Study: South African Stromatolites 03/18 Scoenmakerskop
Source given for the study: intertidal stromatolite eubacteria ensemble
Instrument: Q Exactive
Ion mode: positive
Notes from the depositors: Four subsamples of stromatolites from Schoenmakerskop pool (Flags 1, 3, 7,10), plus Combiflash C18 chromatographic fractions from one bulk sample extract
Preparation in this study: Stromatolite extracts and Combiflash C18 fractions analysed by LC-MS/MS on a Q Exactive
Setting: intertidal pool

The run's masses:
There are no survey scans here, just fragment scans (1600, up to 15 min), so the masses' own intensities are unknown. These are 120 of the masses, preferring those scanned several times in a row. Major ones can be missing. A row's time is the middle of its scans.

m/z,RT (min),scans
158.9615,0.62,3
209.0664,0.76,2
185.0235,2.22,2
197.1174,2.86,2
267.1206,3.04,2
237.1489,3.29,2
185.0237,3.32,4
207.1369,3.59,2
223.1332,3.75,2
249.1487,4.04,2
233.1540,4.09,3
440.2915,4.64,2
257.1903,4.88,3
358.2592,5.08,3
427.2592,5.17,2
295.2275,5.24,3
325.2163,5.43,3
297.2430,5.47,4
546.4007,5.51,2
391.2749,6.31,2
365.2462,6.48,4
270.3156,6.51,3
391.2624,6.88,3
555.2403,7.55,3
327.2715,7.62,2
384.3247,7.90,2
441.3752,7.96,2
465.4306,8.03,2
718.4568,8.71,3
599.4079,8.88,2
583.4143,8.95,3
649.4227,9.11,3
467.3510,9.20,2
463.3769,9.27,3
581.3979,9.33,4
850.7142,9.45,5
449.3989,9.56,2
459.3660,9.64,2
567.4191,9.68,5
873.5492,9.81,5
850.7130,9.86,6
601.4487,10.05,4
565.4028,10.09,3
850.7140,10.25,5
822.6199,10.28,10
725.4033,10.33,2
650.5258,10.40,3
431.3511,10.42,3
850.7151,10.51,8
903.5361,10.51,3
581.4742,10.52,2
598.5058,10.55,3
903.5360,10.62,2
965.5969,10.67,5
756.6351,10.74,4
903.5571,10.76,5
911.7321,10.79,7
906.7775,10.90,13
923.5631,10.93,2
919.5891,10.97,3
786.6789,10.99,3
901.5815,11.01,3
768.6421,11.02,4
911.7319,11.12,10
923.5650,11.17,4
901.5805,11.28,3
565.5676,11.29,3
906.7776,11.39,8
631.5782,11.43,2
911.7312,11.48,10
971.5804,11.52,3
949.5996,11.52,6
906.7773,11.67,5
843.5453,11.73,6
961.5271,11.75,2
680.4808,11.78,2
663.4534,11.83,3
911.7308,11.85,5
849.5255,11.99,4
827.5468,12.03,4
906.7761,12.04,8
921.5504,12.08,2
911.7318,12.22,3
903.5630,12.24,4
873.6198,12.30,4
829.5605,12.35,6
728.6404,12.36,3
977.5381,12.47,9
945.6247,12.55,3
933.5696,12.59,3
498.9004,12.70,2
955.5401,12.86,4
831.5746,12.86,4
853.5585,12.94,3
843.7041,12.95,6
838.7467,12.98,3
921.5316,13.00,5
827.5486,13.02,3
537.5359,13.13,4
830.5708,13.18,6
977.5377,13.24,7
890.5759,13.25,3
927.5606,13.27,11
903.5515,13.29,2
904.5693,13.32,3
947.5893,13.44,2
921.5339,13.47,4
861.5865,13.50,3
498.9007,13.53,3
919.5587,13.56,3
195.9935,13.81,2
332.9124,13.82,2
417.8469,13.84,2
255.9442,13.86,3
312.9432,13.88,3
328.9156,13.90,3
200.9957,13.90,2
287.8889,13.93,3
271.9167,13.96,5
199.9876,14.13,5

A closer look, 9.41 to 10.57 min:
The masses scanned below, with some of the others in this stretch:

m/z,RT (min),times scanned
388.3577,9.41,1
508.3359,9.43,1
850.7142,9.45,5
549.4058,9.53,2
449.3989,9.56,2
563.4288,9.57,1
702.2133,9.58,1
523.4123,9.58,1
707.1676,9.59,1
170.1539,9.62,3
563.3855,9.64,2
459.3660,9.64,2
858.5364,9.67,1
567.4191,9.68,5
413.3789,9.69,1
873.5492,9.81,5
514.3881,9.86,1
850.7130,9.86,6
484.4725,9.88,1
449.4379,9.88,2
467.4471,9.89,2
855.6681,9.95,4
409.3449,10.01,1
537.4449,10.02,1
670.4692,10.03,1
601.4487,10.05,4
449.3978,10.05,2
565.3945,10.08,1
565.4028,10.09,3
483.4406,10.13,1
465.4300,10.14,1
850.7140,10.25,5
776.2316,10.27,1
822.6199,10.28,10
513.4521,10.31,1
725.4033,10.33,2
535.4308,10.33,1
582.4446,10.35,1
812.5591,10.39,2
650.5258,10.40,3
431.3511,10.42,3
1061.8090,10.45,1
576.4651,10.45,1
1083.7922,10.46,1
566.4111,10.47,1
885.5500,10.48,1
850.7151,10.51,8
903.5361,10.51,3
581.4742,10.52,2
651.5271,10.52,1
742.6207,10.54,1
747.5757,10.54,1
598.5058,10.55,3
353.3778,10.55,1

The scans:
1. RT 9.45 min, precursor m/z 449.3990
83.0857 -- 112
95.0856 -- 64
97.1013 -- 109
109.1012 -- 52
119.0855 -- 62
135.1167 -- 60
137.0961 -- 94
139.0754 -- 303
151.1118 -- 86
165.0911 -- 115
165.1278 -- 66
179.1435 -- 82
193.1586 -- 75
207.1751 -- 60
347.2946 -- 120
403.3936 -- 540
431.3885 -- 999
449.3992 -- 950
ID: Composition C29H53O3+; not identified further. Estimated probability 0.91.
Peaks:
- 449.3992 = precursor
- 431.3885 = C29H51O2+ (H2O lost)
- 403.3936 = C28H51O+ (CH2O2 lost)
- 347.2946 = C23H39O2+
- 207.1751 = C14H23O+
- 193.1586 = C13H21O+
- 179.1435 = C12H19O+
- 165.1278 = C11H17O+
- 165.0911 = C10H13O2+
- 151.1118 = C10H15O+
- 139.0754 = C8H11O2+
- 137.0961 = C9H13O+
- 135.1167 = C10H15+
- 119.0855 = C9H11+
- 109.1012 = C8H13+
- 97.1013 = C7H13+
- 95.0856 = C7H11+
- 83.0857 = C6H11+

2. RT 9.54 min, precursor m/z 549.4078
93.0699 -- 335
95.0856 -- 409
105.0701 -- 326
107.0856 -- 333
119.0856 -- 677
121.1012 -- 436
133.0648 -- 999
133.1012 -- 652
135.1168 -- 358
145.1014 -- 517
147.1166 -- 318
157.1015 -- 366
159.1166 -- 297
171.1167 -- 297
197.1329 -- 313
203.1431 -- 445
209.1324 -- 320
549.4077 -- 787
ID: Likely formula C40H52O ([M+H]+, ion C40H53O+). Estimated probability 0.75. Likely class: Prenol lipids.
Peaks:
- 549.4077 = precursor
- 209.1324 = C16H17+
- 203.1431 = C14H19O+
- 197.1329 = C15H17+
- 171.1167 = C13H15+
- 159.1166 = C12H15+
- 157.1015 = C12H13+
- 147.1166 = C11H15+
- 145.1014 = C11H13+
- 135.1168 = C10H15+
- 133.1012 = C10H13+
- 133.0648 = C9H9O+
- 121.1012 = C9H13+
- 119.0856 = C9H11+
- 107.0856 = C8H11+
- 105.0701 = C8H9+
- 95.0856 = C7H11+
- 93.0699 = C7H9+

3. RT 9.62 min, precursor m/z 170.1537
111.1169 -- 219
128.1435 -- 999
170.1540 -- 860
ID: Likely formula C10H19NO ([M+H]+, ion C10H20NO+). Estimated probability 0.92.
Peaks:
- 170.1540 = precursor
- 128.1435 = C8H18N+ (C2H2O lost)
- 111.1169 = C8H15+ (C2H5NO lost)

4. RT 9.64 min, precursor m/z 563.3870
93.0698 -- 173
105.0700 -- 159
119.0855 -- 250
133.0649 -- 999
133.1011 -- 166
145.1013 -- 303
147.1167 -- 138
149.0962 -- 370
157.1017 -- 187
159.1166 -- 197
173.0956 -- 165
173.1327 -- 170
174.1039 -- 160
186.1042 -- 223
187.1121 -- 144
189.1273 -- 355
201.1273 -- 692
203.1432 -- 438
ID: Best ion formula, uncertain: C40H51O2+. This ion alone may not settle the call. Estimated probability 0.68.
Peaks:
- 203.1432 = C14H19O+
- 201.1273 = C14H17O+
- 189.1273 = C13H17O+
- 187.1121 = C13H15O+
- 186.1042 = C13H14O+•
- 174.1039 = C12H14O+•
- 173.1327 = C13H17+
- 173.0956 = C12H13O+
- 159.1166 = C12H15+
- 157.1017 = C12H13+
- 149.0962 = C10H13O+
- 147.1167 = C11H15+
- 145.1013 = C11H13+
- 133.1011 = C10H13+
- 133.0649 = C9H9O+
- 119.0855 = C9H11+
- 105.0700 = C8H9+
- 93.0698 = C7H9+

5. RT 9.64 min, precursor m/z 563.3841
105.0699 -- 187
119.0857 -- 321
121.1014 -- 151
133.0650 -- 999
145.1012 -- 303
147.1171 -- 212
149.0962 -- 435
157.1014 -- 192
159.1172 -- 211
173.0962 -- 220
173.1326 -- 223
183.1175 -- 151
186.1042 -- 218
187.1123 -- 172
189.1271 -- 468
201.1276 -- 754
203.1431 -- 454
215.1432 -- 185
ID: Ion C38H52NaO2+; neutral C38H52O2, RDBE 13; structure open.
Peaks:
- 215.1432 = C15H19O+
- 203.1431 = C14H19O+
- 201.1276 = C14H17O+
- 189.1271 = C13H17O+
- 187.1123 = C13H15O+
- 186.1042 = C13H14O+•
- 183.1175 = C14H15+
- 173.1326 = C13H17+
- 173.0962 = C12H13O+
- 159.1172 = C12H15+
- 157.1014 = C12H13+
- 149.0962 = C10H13O+
- 147.1171 = C11H15+
- 145.1012 = C11H13+
- 133.0650 = C9H9O+
- 121.1014 = C9H13+
- 119.0857 = C9H11+
- 105.0699 = C8H9+

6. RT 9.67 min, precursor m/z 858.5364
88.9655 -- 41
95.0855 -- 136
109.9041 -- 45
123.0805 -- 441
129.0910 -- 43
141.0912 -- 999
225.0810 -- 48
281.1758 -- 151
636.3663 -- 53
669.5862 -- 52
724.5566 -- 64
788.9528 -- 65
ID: Small ions: 141.0912 C8H13O2+, 123.0805 C8H11O+, 95.0855 C7H11+. No confident formula. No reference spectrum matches.

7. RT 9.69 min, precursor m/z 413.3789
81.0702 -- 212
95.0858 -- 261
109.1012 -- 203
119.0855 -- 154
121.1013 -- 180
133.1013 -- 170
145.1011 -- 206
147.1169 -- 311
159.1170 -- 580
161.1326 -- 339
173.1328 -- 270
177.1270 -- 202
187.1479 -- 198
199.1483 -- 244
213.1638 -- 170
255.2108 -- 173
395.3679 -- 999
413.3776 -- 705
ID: Level 3: related to the [M+H-H2O]+ ion of 7alpha-Hydroxycholesterol, CC(C)CCCC(C)C1CCC2C3C(O)C=C4CC(O)CCC4(C)C3CCC12C, with +C2H4 (+28.0313 Da). Ion formula C29H49O+.
Peaks:
- 413.3776 = precursor
- 395.3679 = C29H47+ (H2O lost)
- 255.2108 = C19H27+
- 213.1638 = C16H21+
- 199.1483 = C15H19+
- 187.1479 = C14H19+
- 177.1270 = C12H17O+
- 173.1328 = C13H17+
- 161.1326 = C12H17+
- 159.1170 = C12H15+
- 147.1169 = C11H15+
- 145.1011 = C11H13+
- 133.1013 = C10H13+
- 121.1013 = C9H13+
- 119.0855 = C9H11+
- 109.1012 = C8H13+
- 95.0858 = C7H11+
- 81.0702 = C6H9+

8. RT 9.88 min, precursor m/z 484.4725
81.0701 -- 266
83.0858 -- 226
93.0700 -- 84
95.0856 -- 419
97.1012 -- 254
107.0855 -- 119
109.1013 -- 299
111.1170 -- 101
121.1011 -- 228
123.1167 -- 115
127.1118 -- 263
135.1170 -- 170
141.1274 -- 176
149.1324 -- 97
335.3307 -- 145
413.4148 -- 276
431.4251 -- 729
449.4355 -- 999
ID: Likely formula C30H58O3 ([M+NH4]+, ion C30H62NO3+). Estimated probability 0.99. Likely class: Fatty Acyls.
Peaks:
- 449.4355 = C30H57O2+ (H2O + NH3 lost)
- 431.4251 = C30H55O+ (2 H2O + NH3 lost)
- 413.4148 = C30H53+
- 149.1324 = C11H17+
- 141.1274 = C9H17O+
- 135.1170 = C10H15+
- 127.1118 = C8H15O+
- 123.1167 = C9H15+
- 121.1011 = C9H13+
- 111.1170 = C8H15+
- 109.1013 = C8H13+
- 107.0855 = C8H11+
- 97.1012 = C7H13+
- 95.0856 = C7H11+
- 93.0700 = C7H9+
- 83.0858 = C6H11+
- 81.0701 = C6H9+

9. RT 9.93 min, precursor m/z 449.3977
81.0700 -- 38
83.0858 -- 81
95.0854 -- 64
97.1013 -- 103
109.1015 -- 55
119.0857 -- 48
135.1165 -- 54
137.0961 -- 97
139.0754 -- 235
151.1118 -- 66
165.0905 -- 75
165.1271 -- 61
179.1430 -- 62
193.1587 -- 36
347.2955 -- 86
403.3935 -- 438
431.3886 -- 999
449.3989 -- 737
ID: Composition C29H53O3+; not identified further. Estimated probability 0.91.
Peaks:
- 449.3989 = precursor
- 431.3886 = C29H51O2+ (H2O lost)
- 403.3935 = C28H51O+ (CH2O2 lost)
- 347.2955 = C23H39O2+
- 179.1430 = C12H19O+
- 165.1271 = C11H17O+
- 165.0905 = C10H13O2+
- 151.1118 = C10H15O+
- 139.0754 = C8H11O2+
- 137.0961 = C9H13O+
- 135.1165 = C10H15+
- 119.0857 = C9H11+
- 109.1015 = C8H13+
- 97.1013 = C7H13+
- 95.0854 = C7H11+
- 83.0858 = C6H11+

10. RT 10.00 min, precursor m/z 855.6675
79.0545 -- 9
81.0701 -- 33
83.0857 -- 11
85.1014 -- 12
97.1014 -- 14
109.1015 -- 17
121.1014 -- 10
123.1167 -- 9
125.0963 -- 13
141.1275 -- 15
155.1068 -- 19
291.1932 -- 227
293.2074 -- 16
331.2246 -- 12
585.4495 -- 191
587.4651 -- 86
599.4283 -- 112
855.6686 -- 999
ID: Best ion formula, uncertain: C51H92NaO8+.
Peaks:
- 855.6686 = precursor
- 599.4283 = C35H60NaO6+
- 331.2246 = C19H32NaO3+
- 291.1932 = C16H28NaO3+
- 155.1068 = C9H15O2+
- 141.1275 = C9H17O+
- 125.0963 = C8H13O+
- 123.1167 = C9H15+
- 121.1014 = C9H13+
- 109.1015 = C8H13+
- 97.1014 = C7H13+
- 85.1014 = C6H13+
- 83.0857 = C6H11+
- 81.0701 = C6H9+

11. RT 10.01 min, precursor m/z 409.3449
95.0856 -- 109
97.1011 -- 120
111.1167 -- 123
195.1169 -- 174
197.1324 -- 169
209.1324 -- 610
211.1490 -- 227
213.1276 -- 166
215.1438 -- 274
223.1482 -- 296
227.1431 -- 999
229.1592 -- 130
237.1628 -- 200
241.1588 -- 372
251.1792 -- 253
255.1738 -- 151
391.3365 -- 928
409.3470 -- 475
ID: Composition C29H45O+; not identified further. Estimated probability 1.00. Likely class: Steroids and steroid derivatives.
Peaks:
- 409.3470 = precursor
- 391.3365 = C29H43+ (H2O lost)
- 255.1738 = C18H23O+
- 251.1792 = C19H23+
- 241.1588 = C17H21O+
- 229.1592 = C16H21O+
- 227.1431 = C16H19O+
- 223.1482 = C17H19+
- 215.1438 = C15H19O+
- 213.1276 = C15H17O+
- 211.1490 = C16H19+
- 209.1324 = C16H17+
- 197.1324 = C15H17+
- 195.1169 = C15H15+
- 111.1167 = C8H15+
- 97.1011 = C7H13+
- 95.0856 = C7H11+

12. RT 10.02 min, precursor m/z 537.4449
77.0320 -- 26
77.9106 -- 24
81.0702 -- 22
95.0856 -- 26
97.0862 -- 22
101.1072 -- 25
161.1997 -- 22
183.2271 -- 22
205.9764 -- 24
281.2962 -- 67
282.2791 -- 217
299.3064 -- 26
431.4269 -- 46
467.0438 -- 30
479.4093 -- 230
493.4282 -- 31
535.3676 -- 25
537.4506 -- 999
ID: Small ions: 101.1072 C5H13N2+, 95.0856 C7H11+, 81.0702 C6H9+. No confident formula. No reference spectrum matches.

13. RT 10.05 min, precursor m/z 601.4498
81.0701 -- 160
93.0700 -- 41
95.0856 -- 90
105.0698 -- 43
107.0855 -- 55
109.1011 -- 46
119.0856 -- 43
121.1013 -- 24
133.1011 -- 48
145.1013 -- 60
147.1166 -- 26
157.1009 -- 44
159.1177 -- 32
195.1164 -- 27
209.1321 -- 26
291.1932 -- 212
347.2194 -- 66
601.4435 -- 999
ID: Small ions: 159.1177 C12H15+, 157.1009 C12H13+, 147.1166 C11H15+, 145.1013 C11H13+, 133.1011 C10H13+, 121.1013 C9H13+, 119.0856 C9H11+, 109.1011 C8H13+, 107.0855 C8H11+, 105.0698 C8H9+, 95.0856 C7H11+, 93.0700 C7H9+, 81.0701 C6H9+. No confident formula. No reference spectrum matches.

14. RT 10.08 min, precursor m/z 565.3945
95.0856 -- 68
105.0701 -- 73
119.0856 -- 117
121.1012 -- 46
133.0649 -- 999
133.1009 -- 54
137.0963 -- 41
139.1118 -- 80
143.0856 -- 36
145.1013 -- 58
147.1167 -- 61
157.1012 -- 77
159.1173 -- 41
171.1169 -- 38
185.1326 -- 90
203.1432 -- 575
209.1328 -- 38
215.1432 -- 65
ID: Ranked ion formulas (unconfirmed): C29H57O10+, score 0.57. If right, neutral C29H56O10, [M+H]+. Under C29H57O10+: peaks explained: 215.1432 C15H19O+, 203.1432 C14H19O+, 185.1326 C14H17+, 159.1173 C12H15+, 157.1012 C12H13+, 147.1167 C11H15+, 145.1013 C11H13+, 139.1118 C9H15O+, 137.0963 C9H13O+, 133.1009 C10H13+, 133.0649 C9H9O+, 121.1012 C9H13+, 119.0856 C9H11+, 105.0701 C8H9+, 95.0856 C7H11+. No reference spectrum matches.

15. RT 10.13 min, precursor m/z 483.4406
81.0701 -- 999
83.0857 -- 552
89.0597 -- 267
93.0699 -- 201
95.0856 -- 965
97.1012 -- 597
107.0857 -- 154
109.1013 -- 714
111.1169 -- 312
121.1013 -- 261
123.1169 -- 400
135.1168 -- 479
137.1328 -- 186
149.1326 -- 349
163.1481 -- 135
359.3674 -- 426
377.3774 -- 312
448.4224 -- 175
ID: Likely formula C30H58O4 ([M+H]+, ion C30H59O4+). Estimated probability 0.87. Likely class: Glycerolipids.
Peaks:
- 377.3774 = C26H49O+
- 163.1481 = C12H19+
- 149.1326 = C11H17+
- 137.1328 = C10H17+
- 135.1168 = C10H15+
- 123.1169 = C9H15+
- 121.1013 = C9H13+
- 111.1169 = C8H15+
- 109.1013 = C8H13+
- 107.0857 = C8H11+
- 97.1012 = C7H13+
- 95.0856 = C7H11+
- 93.0699 = C7H9+
- 83.0857 = C6H11+
- 81.0701 = C6H9+

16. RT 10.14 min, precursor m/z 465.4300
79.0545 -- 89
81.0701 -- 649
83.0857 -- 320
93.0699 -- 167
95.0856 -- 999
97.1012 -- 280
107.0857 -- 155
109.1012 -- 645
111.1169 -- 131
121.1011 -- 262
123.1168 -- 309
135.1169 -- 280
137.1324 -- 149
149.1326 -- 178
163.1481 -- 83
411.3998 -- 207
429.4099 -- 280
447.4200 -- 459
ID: Appears at about the same time as scan 15, and the two masses fit one molecule, C30H58O4, as [M+H]+ there and [M+H-H2O]+ here. So this ion is probably C30H57O3+.
Peaks:
- 447.4200 = C30H55O2+ (H2O lost)
- 429.4099 = C30H53O+ (2 H2O lost)
- 411.3998 = C30H51+ (3 H2O lost)
- 163.1481 = C12H19+
- 149.1326 = C11H17+
- 137.1324 = C10H17+
- 135.1169 = C10H15+
- 123.1168 = C9H15+
- 121.1011 = C9H13+
- 111.1169 = C8H15+
- 109.1012 = C8H13+
- 107.0857 = C8H11+
- 97.1012 = C7H13+
- 95.0856 = C7H11+
- 93.0699 = C7H9+
- 83.0857 = C6H11+
- 81.0701 = C6H9+
- 79.0545 = C6H7+

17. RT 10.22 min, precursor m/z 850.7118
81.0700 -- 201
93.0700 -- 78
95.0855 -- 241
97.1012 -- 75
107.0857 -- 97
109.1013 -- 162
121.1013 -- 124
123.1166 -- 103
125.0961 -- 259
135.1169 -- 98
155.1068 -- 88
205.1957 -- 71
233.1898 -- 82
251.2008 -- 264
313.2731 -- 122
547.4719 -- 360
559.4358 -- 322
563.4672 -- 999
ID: Best ion formula, uncertain: C51H96NO8+.
Peaks:
- 563.4672 = C35H63O5+
- 547.4719 = C35H63O4+
- 313.2731 = C19H37O3+
- 251.2008 = C16H27O2+
- 233.1898 = C16H25O+
- 205.1957 = C15H25+
- 155.1068 = C9H15O2+
- 135.1169 = C10H15+
- 125.0961 = C8H13O+
- 123.1166 = C9H15+
- 121.1013 = C9H13+
- 109.1013 = C8H13+
- 107.0857 = C8H11+
- 97.1012 = C7H13+
- 95.0855 = C7H11+
- 93.0700 = C7H9+
- 81.0700 = C6H9+

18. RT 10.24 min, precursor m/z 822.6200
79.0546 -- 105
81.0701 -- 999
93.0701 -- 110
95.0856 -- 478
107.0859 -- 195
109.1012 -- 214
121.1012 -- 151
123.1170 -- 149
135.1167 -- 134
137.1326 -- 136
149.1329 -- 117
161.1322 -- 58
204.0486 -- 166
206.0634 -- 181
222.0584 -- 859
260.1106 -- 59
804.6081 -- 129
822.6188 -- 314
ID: Neutral losses: H2O to 804.6081. Small ions: 161.1322 C12H17+, 149.1329 C11H17+, 137.1326 C10H17+, 135.1167 C10H15+, 123.1170 C9H15+, 121.1012 C9H13+, 109.1012 C8H13+, 107.0859 C8H11+, 95.0856 C7H11+, 93.0701 C7H9+, 81.0701 C6H9+, 79.0546 C6H7+. No confident formula. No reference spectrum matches.

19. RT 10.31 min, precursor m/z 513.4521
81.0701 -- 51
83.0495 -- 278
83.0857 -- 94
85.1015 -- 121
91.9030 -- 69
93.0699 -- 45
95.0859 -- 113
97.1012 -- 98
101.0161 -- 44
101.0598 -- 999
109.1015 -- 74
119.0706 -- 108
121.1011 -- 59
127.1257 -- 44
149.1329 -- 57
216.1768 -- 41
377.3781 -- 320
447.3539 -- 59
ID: Likely formula C31H60O5 ([M+H]+, ion C31H61O5+). Estimated probability 0.73.
Peaks:
- 377.3781 = C26H49O+
- 149.1329 = C11H17+
- 121.1011 = C9H13+
- 119.0706 = C5H11O3+
- 109.1015 = C8H13+
- 101.0598 = C5H9O2+
- 97.1012 = C7H13+
- 95.0859 = C7H11+
- 93.0699 = C7H9+
- 85.1015 = C6H13+
- 83.0857 = C6H11+
- 83.0495 = C5H7O+
- 81.0701 = C6H9+

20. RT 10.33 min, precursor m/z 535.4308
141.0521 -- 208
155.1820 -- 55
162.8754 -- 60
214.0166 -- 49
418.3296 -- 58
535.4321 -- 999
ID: Best ion formula, uncertain: C31H60NaO5+. This ion alone may not settle the call.

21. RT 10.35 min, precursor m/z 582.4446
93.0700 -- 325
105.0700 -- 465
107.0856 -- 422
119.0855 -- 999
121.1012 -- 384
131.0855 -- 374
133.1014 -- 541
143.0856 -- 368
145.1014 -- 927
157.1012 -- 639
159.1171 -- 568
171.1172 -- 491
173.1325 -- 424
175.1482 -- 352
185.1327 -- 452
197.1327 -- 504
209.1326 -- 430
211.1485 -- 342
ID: Small ions: 173.1325 C13H17+, 171.1172 C13H15+, 159.1171 C12H15+, 157.1012 C12H13+, 145.1014 C11H13+, 143.0856 C11H11+, 133.1014 C10H13+, 131.0855 C10H11+, 121.1012 C9H13+, 119.0855 C9H11+, 107.0856 C8H11+, 105.0700 C8H9+, 93.0700 C7H9+. Ranked ion formulas (unconfirmed): C37H61NO2P+, score 0.11. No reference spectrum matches.

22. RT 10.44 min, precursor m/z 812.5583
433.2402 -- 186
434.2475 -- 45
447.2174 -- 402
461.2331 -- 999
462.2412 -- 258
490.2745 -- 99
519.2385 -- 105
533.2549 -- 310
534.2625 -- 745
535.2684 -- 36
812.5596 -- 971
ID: Best ion formula, uncertain: C41H82NO12S+. This scan alone may not settle the call.

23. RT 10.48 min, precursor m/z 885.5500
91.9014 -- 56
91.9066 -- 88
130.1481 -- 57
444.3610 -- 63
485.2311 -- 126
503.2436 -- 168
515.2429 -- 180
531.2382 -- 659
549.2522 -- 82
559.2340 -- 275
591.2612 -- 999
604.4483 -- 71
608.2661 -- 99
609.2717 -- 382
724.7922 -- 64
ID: [M+H]+ of C55H72N4O6; a weak lead is Pheophytin-b, C=Cc1c(C)c2cc3nc(c4c5[nH]c(cc6nc(cc1[nH]2)C(C=O)=C6CC)c(C)c5C(=O)C4C(=O)OC)C(CCC(=O)OCC=C(C)CCCC(C)CCCC(C)CCCC(C)C)C3C or something close to it. Estimated probability 0.52. Likely class: Tetrapyrroles and derivatives.
Peaks:
- 609.2717 = C35H37N4O6+
- 604.4483 = C38H58N3O3+
- 591.2612 = C35H35N4O5+
- 559.2340 = C34H31N4O4+
- 531.2382 = C33H31N4O3+

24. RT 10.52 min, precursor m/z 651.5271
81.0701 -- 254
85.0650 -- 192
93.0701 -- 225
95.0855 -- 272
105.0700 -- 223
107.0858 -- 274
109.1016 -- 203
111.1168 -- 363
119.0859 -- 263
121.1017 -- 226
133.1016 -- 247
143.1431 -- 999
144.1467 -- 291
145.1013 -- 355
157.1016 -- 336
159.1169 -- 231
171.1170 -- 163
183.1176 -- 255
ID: Small ions: 171.1170 C13H15+, 159.1169 C12H15+, 157.1016 C12H13+, 145.1013 C11H13+, 143.1431 C9H19O+, 133.1016 C10H13+, 121.1017 C9H13+, 119.0859 C9H11+, 111.1168 C8H15+, 109.1016 C8H13+, 107.0858 C8H11+, 105.0700 C8H9+, 95.0855 C7H11+, 93.0701 C7H9+, 85.0650 C5H9O+, 81.0701 C6H9+. Ranked ion formulas (unconfirmed): C43H72O2P+, score 0.09. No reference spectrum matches.

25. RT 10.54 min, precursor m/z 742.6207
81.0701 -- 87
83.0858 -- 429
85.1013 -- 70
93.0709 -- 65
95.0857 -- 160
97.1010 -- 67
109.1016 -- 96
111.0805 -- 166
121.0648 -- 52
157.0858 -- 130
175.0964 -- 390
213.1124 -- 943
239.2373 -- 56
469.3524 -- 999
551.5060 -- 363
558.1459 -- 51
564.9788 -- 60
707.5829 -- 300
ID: Likely formula C43H80O8 ([M+NH4]+, ion C43H84NO8+). Estimated probability 0.99. Likely class: Glycerolipids.
Peaks:
- 707.5829 = C43H79O7+ (H2O + NH3 lost)
- 551.5060 = C35H67O4+
- 469.3524 = C27H49O6+
- 239.2373 = C16H31O+
- 213.1124 = C11H17O4+
- 175.0964 = C8H15O4+
- 157.0858 = C8H13O3+
- 121.0648 = C8H9O+
- 111.0805 = C7H11O+
- 109.1016 = C8H13+
- 97.1010 = C7H13+
- 95.0857 = C7H11+
- 93.0709 = C7H9+
- 85.1013 = C6H13+
- 83.0858 = C6H11+
- 81.0701 = C6H9+

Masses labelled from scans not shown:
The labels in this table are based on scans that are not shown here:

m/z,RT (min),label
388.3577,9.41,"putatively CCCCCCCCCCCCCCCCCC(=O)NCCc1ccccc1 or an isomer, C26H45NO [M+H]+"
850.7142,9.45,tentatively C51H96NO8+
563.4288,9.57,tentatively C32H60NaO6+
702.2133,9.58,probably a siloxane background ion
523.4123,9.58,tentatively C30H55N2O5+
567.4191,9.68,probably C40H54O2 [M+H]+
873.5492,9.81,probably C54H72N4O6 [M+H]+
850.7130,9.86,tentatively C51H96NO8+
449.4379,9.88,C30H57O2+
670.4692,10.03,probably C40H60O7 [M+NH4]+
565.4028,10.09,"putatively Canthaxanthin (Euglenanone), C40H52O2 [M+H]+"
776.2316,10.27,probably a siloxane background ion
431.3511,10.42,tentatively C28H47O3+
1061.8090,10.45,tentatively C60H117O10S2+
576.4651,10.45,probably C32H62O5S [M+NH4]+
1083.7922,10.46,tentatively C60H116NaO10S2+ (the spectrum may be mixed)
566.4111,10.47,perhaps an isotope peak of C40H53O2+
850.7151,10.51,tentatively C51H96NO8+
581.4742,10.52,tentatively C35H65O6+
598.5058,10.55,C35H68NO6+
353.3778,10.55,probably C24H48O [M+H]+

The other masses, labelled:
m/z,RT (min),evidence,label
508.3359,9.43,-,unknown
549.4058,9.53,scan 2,probably C40H52O [M+H]+
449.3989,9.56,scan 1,C29H53O3+
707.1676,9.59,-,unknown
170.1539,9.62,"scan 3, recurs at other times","probably C10H19NO [M+H]+ (perhaps background, or a peak's tail)"
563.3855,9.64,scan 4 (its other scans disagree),tentatively C40H51O2+
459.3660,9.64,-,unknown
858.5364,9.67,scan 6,unknown
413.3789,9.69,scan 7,C29H49O+
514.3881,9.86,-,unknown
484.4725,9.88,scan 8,probably C30H58O3 [M+NH4]+
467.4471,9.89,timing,probably [M+H]+ of the molecule that gives 484.4725 (C30H58O3)
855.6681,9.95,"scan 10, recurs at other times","tentatively C51H92NaO8+ (perhaps background, or a peak's tail)"
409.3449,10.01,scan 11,C29H45O+
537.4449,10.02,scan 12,unknown
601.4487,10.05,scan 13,unknown
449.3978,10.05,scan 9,C29H53O3+
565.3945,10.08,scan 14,unknown
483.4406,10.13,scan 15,probably C30H58O4 [M+H]+
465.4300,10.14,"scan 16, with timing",probably [M+H-H2O]+ of the molecule that gives 483.4406 (C30H58O4)
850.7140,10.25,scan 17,tentatively C51H96NO8+
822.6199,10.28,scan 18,unknown
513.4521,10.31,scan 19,probably C31H60O5 [M+H]+
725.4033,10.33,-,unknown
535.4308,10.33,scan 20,tentatively C31H60NaO5+
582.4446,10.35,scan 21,unknown
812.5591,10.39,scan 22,tentatively C41H82NO12S+
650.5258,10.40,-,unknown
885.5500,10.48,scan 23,"tentatively Pheophytin-b or an isomer, C55H72N4O6 [M+H]+"
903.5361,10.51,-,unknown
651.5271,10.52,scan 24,unknown
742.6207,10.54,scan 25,probably C43H80O8 [M+NH4]+
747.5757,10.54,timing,probably [M+Na]+ of the molecule that gives 742.6207 (C43H80O8)

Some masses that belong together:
- At 9.88 min, 2 masses probably come from one molecule, C30H58O3: 484.4725 [M+NH4]+ and 467.4471 [M+H]+.
- At 10.13 min, 2 masses probably come from one molecule, C30H58O4: 483.4406 [M+H]+ and 465.4300 [M+H-H2O]+.
- At 10.54 min, 2 masses probably come from one molecule, C43H80O8: 742.6207 [M+NH4]+ and 747.5757 [M+Na]+.